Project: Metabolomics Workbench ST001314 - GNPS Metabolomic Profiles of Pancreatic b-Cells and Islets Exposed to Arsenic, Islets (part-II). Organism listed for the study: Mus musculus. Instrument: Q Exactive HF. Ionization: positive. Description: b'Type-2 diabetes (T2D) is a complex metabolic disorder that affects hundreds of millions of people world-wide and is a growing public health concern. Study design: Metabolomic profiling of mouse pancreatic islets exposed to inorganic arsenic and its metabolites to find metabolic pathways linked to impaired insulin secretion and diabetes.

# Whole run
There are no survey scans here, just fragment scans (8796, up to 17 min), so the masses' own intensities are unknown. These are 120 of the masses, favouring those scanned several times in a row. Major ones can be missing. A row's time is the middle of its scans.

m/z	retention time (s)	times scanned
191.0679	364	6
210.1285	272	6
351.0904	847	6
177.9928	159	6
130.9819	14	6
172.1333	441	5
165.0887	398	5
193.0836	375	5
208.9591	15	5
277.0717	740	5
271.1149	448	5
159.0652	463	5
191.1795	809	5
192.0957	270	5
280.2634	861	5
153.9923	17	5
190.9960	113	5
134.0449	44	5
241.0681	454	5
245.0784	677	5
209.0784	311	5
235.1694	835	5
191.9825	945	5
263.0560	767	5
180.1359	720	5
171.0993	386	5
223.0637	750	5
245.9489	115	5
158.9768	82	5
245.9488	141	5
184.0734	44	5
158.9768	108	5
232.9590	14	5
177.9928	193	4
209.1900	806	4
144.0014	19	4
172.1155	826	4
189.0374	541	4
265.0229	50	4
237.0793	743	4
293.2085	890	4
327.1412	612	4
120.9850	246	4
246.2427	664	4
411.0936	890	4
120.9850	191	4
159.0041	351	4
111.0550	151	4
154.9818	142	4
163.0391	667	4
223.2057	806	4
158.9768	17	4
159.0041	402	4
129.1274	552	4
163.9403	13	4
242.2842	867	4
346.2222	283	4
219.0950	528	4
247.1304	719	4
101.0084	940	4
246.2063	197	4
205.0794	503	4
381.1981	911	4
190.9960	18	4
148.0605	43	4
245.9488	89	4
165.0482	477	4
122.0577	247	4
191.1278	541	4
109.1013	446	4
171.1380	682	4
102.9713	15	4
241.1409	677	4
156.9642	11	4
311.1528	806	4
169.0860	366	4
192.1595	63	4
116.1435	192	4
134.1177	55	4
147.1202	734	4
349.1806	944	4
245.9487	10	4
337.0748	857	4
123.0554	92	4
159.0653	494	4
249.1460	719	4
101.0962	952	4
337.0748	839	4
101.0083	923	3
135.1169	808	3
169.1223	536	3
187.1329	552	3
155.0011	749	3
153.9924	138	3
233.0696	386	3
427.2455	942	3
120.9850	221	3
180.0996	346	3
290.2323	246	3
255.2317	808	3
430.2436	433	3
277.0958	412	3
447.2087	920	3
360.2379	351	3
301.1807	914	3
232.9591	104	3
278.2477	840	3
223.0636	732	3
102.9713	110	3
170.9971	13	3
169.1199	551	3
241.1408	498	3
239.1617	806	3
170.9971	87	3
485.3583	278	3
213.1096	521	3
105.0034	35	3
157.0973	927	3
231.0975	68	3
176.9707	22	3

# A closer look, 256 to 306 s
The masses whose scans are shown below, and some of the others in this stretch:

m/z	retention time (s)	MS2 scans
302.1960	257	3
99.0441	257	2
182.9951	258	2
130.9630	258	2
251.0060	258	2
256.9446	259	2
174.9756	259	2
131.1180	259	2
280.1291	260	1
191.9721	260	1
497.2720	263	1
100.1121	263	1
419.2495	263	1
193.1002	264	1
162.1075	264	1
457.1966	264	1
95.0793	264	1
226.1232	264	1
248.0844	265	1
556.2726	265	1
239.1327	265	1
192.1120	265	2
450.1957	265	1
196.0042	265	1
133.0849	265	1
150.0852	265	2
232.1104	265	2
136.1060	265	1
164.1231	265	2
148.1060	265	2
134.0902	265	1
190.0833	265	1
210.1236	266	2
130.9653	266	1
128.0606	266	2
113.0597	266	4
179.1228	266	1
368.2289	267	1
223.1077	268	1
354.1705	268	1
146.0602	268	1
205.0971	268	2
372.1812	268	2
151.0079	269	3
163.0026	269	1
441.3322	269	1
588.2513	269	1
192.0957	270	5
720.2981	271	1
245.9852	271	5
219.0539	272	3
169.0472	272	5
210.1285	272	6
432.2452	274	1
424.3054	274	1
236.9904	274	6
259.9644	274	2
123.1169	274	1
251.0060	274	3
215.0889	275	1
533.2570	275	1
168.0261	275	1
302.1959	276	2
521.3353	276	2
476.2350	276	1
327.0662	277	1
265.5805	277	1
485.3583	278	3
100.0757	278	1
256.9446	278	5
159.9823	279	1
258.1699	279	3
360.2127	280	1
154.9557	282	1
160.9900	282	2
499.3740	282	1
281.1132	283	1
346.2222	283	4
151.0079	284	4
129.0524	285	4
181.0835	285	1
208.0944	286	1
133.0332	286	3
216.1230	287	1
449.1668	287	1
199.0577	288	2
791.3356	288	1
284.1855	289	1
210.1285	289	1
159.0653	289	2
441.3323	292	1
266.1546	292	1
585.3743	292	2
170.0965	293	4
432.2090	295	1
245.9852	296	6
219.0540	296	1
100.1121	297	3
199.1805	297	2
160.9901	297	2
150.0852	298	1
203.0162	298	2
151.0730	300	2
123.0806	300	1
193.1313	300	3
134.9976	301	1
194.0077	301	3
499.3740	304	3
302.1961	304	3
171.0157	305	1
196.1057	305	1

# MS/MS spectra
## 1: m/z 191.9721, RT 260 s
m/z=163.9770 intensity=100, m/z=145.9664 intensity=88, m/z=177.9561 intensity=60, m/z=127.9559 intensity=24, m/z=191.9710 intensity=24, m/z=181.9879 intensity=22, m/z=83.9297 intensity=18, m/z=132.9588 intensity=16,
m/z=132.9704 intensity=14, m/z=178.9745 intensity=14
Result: Reads as inorganic or metal-containing ion.

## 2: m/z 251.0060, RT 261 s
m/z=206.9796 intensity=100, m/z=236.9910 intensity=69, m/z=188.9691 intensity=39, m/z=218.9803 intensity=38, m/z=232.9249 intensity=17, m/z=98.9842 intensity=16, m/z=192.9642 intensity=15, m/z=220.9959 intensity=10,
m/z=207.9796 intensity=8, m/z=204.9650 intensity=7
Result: Reads as inorganic or metal-containing ion.

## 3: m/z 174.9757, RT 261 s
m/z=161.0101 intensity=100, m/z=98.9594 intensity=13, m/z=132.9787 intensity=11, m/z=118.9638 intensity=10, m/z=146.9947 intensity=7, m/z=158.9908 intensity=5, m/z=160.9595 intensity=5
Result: Reads as inorganic or metal-containing ion.

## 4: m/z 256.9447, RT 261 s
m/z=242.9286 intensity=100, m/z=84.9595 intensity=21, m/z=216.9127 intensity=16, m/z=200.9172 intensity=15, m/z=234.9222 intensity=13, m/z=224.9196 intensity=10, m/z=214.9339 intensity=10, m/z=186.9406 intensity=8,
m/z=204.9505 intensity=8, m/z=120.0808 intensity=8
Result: Reads as inorganic or metal-containing ion.

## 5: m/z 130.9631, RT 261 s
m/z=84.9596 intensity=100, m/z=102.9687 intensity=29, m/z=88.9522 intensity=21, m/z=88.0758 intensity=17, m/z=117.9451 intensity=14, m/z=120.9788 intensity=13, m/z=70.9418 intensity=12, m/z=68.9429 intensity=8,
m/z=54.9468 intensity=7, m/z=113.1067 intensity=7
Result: Reads as inorganic or metal-containing ion.

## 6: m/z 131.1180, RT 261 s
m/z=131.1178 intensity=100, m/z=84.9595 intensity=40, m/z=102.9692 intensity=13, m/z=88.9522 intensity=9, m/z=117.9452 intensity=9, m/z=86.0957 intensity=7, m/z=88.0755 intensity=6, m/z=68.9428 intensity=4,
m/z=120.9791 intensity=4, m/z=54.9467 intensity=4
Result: Reads as inorganic or metal-containing ion.

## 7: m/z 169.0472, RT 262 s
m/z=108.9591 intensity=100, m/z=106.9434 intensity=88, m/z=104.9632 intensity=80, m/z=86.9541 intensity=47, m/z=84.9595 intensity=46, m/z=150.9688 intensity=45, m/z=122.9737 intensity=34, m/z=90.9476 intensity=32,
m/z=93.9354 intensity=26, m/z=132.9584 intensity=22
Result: Ion formula C4H5N6O2+; adduct and structure open. May be an in-source fragment. Some main peaks are unassigned, so the spectrum may be mixed.

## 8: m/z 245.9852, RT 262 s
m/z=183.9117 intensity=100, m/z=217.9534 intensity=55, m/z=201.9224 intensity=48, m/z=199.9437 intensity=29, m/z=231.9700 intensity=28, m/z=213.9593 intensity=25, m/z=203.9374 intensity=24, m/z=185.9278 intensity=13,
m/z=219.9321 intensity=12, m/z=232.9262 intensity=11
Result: Reads as inorganic or metal-containing ion.

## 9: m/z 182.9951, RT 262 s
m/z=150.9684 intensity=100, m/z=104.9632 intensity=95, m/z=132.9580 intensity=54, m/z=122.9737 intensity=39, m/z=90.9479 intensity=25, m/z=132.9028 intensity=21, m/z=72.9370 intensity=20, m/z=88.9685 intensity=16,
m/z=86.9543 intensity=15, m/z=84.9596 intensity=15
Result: Reads as inorganic or metal-containing ion.

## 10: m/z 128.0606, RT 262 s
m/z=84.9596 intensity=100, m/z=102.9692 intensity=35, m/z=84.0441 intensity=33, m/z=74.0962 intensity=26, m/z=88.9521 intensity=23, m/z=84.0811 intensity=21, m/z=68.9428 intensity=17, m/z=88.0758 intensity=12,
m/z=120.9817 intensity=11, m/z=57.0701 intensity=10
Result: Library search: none. Formula: undetermined.

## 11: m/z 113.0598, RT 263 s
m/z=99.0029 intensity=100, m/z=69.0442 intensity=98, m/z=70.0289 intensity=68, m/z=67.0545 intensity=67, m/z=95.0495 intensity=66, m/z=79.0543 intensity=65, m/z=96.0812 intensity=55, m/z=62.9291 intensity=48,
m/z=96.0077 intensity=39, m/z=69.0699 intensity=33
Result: Likely formula C6H8O2 ([M+H]+, ion C6H9O2+).

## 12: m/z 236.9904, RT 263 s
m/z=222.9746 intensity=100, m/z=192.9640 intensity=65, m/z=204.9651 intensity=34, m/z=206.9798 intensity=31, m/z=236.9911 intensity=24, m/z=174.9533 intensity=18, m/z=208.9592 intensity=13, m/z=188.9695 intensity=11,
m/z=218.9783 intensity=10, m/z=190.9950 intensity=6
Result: Reads as inorganic or metal-containing ion.

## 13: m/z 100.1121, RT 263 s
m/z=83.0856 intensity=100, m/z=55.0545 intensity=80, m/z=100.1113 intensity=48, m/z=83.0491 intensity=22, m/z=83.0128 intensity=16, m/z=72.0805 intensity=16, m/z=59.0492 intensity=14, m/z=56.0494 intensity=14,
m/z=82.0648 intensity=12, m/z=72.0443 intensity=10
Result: Tentatively Cyclohexylamine, NC1CCCCC1 (C6H13N, [M+H]+). Class: Organonitrogen compounds.
Structure candidates for C6H13N [M+H]+, most likely first: Cyclohexylamine, NC1CCCCC1, p=62%; not listed, p=38%

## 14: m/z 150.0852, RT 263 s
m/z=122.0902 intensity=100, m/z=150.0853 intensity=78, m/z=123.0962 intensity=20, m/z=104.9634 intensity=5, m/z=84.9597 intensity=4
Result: Reads as inorganic or metal-containing ion. A better scan would help confirm this.

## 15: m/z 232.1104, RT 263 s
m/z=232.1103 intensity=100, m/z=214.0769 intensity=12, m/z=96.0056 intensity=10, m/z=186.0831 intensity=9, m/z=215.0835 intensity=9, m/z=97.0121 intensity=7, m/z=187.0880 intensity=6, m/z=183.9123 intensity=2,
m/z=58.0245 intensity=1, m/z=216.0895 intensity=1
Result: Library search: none. Formula: undetermined. Losses from the precursor: NH3 to 215.0835, CH3NO to 187.0880.

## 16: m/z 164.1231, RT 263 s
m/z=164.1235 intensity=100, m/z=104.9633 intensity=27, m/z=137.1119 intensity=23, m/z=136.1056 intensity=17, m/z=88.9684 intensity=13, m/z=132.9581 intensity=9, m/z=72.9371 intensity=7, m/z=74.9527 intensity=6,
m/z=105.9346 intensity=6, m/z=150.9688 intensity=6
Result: Reads as inorganic or metal-containing ion.

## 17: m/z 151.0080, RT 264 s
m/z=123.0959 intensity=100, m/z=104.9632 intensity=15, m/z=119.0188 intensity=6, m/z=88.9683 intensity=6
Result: Reads as inorganic or metal-containing ion.

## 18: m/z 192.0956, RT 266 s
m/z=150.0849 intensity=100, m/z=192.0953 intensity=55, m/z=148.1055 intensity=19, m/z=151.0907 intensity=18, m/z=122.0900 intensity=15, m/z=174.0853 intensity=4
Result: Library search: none. Formula: undetermined. Losses from the precursor: C2H2O to 150.0849, CO2 to 148.1055.

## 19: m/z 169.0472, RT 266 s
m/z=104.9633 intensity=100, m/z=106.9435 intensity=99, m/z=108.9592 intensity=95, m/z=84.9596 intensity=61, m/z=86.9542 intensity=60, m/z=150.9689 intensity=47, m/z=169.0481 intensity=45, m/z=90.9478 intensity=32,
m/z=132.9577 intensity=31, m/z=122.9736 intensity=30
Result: Ion formula C4H5N6O2+; adduct and structure open. May be an in-source fragment. Some main peaks are unassigned, so the spectrum may be mixed.

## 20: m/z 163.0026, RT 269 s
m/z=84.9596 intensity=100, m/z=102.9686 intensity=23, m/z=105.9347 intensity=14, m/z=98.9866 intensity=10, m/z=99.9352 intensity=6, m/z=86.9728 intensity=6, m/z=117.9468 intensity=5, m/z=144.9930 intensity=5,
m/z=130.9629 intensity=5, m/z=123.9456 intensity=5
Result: Reads as inorganic or metal-containing ion.

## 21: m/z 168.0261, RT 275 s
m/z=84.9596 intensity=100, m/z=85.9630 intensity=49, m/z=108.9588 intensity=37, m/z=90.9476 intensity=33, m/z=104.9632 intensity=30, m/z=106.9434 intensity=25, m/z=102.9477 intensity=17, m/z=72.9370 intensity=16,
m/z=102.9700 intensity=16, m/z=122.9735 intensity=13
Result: Reads as inorganic or metal-containing ion.

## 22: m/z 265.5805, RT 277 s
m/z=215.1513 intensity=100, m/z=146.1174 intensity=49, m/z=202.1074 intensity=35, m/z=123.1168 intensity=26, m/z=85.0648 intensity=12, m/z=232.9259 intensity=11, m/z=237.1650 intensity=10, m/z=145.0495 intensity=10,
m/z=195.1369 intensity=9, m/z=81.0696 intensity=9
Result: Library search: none. Formula: undetermined.

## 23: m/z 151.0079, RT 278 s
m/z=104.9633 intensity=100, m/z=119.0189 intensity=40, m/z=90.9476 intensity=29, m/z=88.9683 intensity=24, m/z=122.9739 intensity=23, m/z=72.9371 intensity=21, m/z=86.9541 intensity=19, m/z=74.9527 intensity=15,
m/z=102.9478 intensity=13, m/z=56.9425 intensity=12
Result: Reads as inorganic or metal-containing ion.

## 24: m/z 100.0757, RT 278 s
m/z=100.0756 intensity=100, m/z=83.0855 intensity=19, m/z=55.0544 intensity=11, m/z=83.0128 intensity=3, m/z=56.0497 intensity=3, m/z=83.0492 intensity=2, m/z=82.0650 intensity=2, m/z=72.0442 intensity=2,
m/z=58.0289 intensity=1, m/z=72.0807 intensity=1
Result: Ion formula C5H10NO+; adduct and structure open.

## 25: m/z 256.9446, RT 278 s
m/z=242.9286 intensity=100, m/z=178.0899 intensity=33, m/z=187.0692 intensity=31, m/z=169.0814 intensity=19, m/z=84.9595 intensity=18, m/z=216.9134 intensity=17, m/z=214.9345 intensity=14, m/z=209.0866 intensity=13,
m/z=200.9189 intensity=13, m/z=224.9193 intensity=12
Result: Reads as inorganic or metal-containing ion. A better scan would help confirm this.

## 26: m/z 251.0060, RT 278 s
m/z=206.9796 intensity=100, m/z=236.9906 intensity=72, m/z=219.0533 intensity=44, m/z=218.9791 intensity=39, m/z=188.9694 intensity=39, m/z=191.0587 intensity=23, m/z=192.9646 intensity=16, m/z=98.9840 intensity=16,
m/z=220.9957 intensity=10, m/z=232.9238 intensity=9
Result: Reads as inorganic or metal-containing ion. A better scan would help confirm this.

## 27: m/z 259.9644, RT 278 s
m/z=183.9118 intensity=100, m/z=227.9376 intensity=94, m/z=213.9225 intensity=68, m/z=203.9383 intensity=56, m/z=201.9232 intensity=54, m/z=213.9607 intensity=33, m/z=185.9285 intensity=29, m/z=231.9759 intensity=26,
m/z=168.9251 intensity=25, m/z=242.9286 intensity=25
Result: Reads as inorganic or metal-containing ion.

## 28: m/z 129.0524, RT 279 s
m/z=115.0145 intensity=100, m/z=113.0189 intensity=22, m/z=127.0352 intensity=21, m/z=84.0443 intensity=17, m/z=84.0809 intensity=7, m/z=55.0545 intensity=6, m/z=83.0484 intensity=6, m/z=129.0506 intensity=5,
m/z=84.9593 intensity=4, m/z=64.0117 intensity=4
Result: Reads as magnesium adduct ion (MgC6H10Na+).

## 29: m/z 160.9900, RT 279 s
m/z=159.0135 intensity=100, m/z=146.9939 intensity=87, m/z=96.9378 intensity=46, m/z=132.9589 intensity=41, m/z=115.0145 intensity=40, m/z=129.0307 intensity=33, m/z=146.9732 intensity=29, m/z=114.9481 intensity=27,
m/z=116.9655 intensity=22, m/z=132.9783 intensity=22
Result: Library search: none. Formula: undetermined. Losses from the precursor: C2H4 to 132.9589, C2H6O to 114.9481.

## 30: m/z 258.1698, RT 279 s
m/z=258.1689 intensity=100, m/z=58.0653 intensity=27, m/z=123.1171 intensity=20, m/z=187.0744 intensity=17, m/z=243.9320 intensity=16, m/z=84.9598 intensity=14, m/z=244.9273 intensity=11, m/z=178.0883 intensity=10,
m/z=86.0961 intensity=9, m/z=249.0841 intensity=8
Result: Ion formula C13H24NO4+; adduct and structure open. A better scan would help confirm this.

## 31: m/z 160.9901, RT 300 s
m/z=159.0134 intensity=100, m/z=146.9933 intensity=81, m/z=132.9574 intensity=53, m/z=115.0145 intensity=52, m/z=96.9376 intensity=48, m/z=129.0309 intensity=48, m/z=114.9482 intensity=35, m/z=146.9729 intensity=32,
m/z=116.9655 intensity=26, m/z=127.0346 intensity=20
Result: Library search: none. Formula: undetermined. Losses from the precursor: C2H6O to 114.9482.

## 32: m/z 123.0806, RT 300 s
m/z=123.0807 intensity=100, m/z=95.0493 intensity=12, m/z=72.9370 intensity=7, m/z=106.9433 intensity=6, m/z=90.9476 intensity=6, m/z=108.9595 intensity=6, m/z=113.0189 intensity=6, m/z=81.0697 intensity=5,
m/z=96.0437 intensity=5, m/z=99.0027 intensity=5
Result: Likely formula C8H10O ([M+H]+, ion C8H11O+).

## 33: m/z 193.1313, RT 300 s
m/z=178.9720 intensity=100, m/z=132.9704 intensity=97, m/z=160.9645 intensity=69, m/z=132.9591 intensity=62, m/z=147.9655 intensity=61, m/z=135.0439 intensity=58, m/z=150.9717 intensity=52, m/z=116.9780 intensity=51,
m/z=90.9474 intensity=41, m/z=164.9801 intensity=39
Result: Reads as inorganic or metal-containing ion.

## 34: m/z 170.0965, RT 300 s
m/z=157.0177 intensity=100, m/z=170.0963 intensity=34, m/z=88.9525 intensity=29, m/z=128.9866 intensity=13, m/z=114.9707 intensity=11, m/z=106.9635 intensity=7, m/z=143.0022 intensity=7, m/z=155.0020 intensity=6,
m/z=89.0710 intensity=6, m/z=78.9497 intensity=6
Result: Tentative composition C12H12N+. Some main peaks are unassigned, so the spectrum may be mixed.

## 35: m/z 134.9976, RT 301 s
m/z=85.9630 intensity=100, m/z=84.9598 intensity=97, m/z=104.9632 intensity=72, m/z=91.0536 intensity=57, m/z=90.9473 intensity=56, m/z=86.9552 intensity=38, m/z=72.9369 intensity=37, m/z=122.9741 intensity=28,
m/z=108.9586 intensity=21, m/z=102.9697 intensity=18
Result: Reads as inorganic or metal-containing ion.

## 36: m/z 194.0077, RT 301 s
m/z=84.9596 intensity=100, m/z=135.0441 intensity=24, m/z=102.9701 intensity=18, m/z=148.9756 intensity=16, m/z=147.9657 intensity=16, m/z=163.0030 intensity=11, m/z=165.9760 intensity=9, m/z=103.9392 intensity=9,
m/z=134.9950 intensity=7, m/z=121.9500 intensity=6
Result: Reads as inorganic or metal-containing ion.

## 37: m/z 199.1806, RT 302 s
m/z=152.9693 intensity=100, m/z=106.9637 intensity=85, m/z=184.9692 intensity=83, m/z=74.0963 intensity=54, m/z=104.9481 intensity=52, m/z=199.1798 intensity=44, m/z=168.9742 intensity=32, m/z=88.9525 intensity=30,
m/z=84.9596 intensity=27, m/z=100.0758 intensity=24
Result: Reads as inorganic or metal-containing ion.

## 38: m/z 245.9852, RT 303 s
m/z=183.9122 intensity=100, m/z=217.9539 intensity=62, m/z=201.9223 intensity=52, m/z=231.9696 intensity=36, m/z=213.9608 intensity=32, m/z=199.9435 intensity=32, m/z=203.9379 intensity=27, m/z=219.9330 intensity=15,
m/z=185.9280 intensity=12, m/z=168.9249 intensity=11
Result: Reads as inorganic or metal-containing ion.

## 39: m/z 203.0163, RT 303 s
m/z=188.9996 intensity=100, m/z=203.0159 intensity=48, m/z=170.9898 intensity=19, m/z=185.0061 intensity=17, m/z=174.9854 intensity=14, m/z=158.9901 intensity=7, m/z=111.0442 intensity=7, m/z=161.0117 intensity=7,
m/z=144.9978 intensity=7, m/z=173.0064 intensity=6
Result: Reads as calcium adduct ion (CaC5H11N2O2S+).

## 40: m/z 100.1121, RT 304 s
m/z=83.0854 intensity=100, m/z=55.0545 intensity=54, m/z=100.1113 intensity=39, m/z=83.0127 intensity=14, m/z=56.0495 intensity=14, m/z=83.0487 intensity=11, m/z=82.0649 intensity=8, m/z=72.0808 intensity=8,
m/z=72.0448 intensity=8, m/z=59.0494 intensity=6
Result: Tentatively Cyclohexylamine, NC1CCCCC1 (C6H13N, [M+H]+). Class: Organonitrogen compounds.
Structure candidates for C6H13N [M+H]+, most likely first: Cyclohexylamine, NC1CCCCC1, p=62%; not listed, p=38%

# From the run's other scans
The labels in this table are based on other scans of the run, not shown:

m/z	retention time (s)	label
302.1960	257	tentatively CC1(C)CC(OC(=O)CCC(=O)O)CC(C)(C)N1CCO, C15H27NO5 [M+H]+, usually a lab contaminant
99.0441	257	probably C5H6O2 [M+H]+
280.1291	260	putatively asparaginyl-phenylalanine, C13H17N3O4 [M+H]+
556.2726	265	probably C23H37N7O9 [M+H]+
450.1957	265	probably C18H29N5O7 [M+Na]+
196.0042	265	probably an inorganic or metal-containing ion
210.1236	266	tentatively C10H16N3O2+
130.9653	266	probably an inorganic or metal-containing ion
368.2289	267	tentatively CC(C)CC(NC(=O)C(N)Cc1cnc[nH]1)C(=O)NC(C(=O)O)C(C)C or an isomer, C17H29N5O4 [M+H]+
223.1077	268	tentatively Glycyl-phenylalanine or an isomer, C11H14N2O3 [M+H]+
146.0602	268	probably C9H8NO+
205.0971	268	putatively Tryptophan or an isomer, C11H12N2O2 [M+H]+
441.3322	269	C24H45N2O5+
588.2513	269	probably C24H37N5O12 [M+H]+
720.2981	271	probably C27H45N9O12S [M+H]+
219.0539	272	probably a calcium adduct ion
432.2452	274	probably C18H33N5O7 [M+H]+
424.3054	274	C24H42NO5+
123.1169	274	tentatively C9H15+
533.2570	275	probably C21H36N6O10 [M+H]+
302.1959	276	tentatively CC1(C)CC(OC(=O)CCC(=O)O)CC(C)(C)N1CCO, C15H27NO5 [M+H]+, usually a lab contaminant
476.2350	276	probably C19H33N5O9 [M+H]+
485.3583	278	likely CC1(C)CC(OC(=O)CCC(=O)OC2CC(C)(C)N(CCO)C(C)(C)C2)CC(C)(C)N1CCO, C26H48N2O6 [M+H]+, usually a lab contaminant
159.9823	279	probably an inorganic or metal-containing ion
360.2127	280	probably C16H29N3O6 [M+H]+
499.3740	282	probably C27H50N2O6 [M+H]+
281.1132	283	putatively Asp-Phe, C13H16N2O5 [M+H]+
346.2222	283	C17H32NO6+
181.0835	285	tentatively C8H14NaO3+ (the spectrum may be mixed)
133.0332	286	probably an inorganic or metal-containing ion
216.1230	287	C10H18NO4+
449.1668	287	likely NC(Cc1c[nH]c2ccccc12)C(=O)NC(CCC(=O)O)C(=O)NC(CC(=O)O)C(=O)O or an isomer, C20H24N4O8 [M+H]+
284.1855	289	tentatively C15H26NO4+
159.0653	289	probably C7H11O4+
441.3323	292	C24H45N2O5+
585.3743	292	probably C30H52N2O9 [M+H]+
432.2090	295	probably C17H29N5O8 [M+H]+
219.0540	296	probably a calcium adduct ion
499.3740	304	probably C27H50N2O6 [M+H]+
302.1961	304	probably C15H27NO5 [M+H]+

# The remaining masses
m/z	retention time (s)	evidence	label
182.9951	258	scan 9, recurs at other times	probably an inorganic or metal-containing ion (perhaps background, or a peak's tail)
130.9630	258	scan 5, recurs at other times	probably an inorganic or metal-containing ion (perhaps background, or a peak's tail)
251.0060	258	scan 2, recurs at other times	probably an inorganic or metal-containing ion (perhaps background, or a peak's tail)
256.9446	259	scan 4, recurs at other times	probably an inorganic or metal-containing ion (perhaps background, or a peak's tail)
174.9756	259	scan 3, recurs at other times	probably an inorganic or metal-containing ion (perhaps background, or a peak's tail)
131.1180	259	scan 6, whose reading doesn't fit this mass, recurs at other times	no label (perhaps background, or a peak's tail)
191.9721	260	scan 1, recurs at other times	probably an inorganic or metal-containing ion (perhaps background, or a peak's tail)
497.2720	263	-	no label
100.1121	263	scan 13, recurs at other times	tentatively Cyclohexylamine, C6H13N [M+H]+, usually a lab contaminant (perhaps background, or a peak's tail)
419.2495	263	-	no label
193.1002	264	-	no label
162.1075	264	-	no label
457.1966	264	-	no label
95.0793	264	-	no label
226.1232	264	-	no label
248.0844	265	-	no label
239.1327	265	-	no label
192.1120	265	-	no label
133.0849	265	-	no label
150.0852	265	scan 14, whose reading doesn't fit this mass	no label
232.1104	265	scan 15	no label
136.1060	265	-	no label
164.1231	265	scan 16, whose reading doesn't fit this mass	no label
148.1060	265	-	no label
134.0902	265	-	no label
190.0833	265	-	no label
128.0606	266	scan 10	no label
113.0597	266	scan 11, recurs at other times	probably C6H8O2 [M+H]+ (perhaps background, or a peak's tail)
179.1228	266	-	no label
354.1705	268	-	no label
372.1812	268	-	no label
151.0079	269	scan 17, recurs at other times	probably an inorganic or metal-containing ion (perhaps background, or a peak's tail)
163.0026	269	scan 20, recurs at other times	probably an inorganic or metal-containing ion (perhaps background, or a peak's tail)
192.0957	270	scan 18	no label
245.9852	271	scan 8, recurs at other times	probably an inorganic or metal-containing ion (perhaps background, or a peak's tail)
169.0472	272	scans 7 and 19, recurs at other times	probably C4H5N6O2+ (the spectrum may be mixed) (perhaps background, or a peak's tail)
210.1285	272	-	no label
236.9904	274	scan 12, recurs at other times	probably an inorganic or metal-containing ion (perhaps background, or a peak's tail)
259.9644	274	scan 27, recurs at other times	probably an inorganic or metal-containing ion (perhaps background, or a peak's tail)
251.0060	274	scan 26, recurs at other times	probably an inorganic or metal-containing ion (perhaps background, or a peak's tail)
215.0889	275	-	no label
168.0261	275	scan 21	probably an inorganic or metal-containing ion
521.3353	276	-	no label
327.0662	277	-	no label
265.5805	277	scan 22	no label
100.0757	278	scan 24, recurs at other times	probably C5H10NO+ (perhaps background, or a peak's tail)
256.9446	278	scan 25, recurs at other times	probably an inorganic or metal-containing ion (perhaps background, or a peak's tail)
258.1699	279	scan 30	probably C13H24NO4+
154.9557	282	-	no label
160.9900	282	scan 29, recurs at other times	no label (perhaps background, or a peak's tail)
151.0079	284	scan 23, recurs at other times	probably an inorganic or metal-containing ion (perhaps background, or a peak's tail)
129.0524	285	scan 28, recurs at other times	probably a magnesium adduct ion (perhaps background, or a peak's tail)
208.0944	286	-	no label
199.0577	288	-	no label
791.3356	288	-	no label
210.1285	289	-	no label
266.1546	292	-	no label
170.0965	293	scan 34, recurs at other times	tentatively C12H12N+ (the spectrum may be mixed) (perhaps background, or a peak's tail)
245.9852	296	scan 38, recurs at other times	probably an inorganic or metal-containing ion (perhaps background, or a peak's tail)
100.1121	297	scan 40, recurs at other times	tentatively Cyclohexylamine, C6H13N [M+H]+, usually a lab contaminant (perhaps background, or a peak's tail)
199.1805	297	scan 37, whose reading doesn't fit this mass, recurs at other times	no label (perhaps background, or a peak's tail)
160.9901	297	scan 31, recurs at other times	no label (perhaps background, or a peak's tail)
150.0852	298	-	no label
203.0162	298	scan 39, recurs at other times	probably a calcium adduct ion (perhaps background, or a peak's tail)
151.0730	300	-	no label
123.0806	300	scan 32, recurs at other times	probably C8H10O [M+H]+ (perhaps background, or a peak's tail)
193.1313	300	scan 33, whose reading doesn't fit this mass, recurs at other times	no label (perhaps background, or a peak's tail)
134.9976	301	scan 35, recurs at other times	probably an inorganic or metal-containing ion (perhaps background, or a peak's tail)
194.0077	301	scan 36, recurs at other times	probably an inorganic or metal-containing ion (perhaps background, or a peak's tail)
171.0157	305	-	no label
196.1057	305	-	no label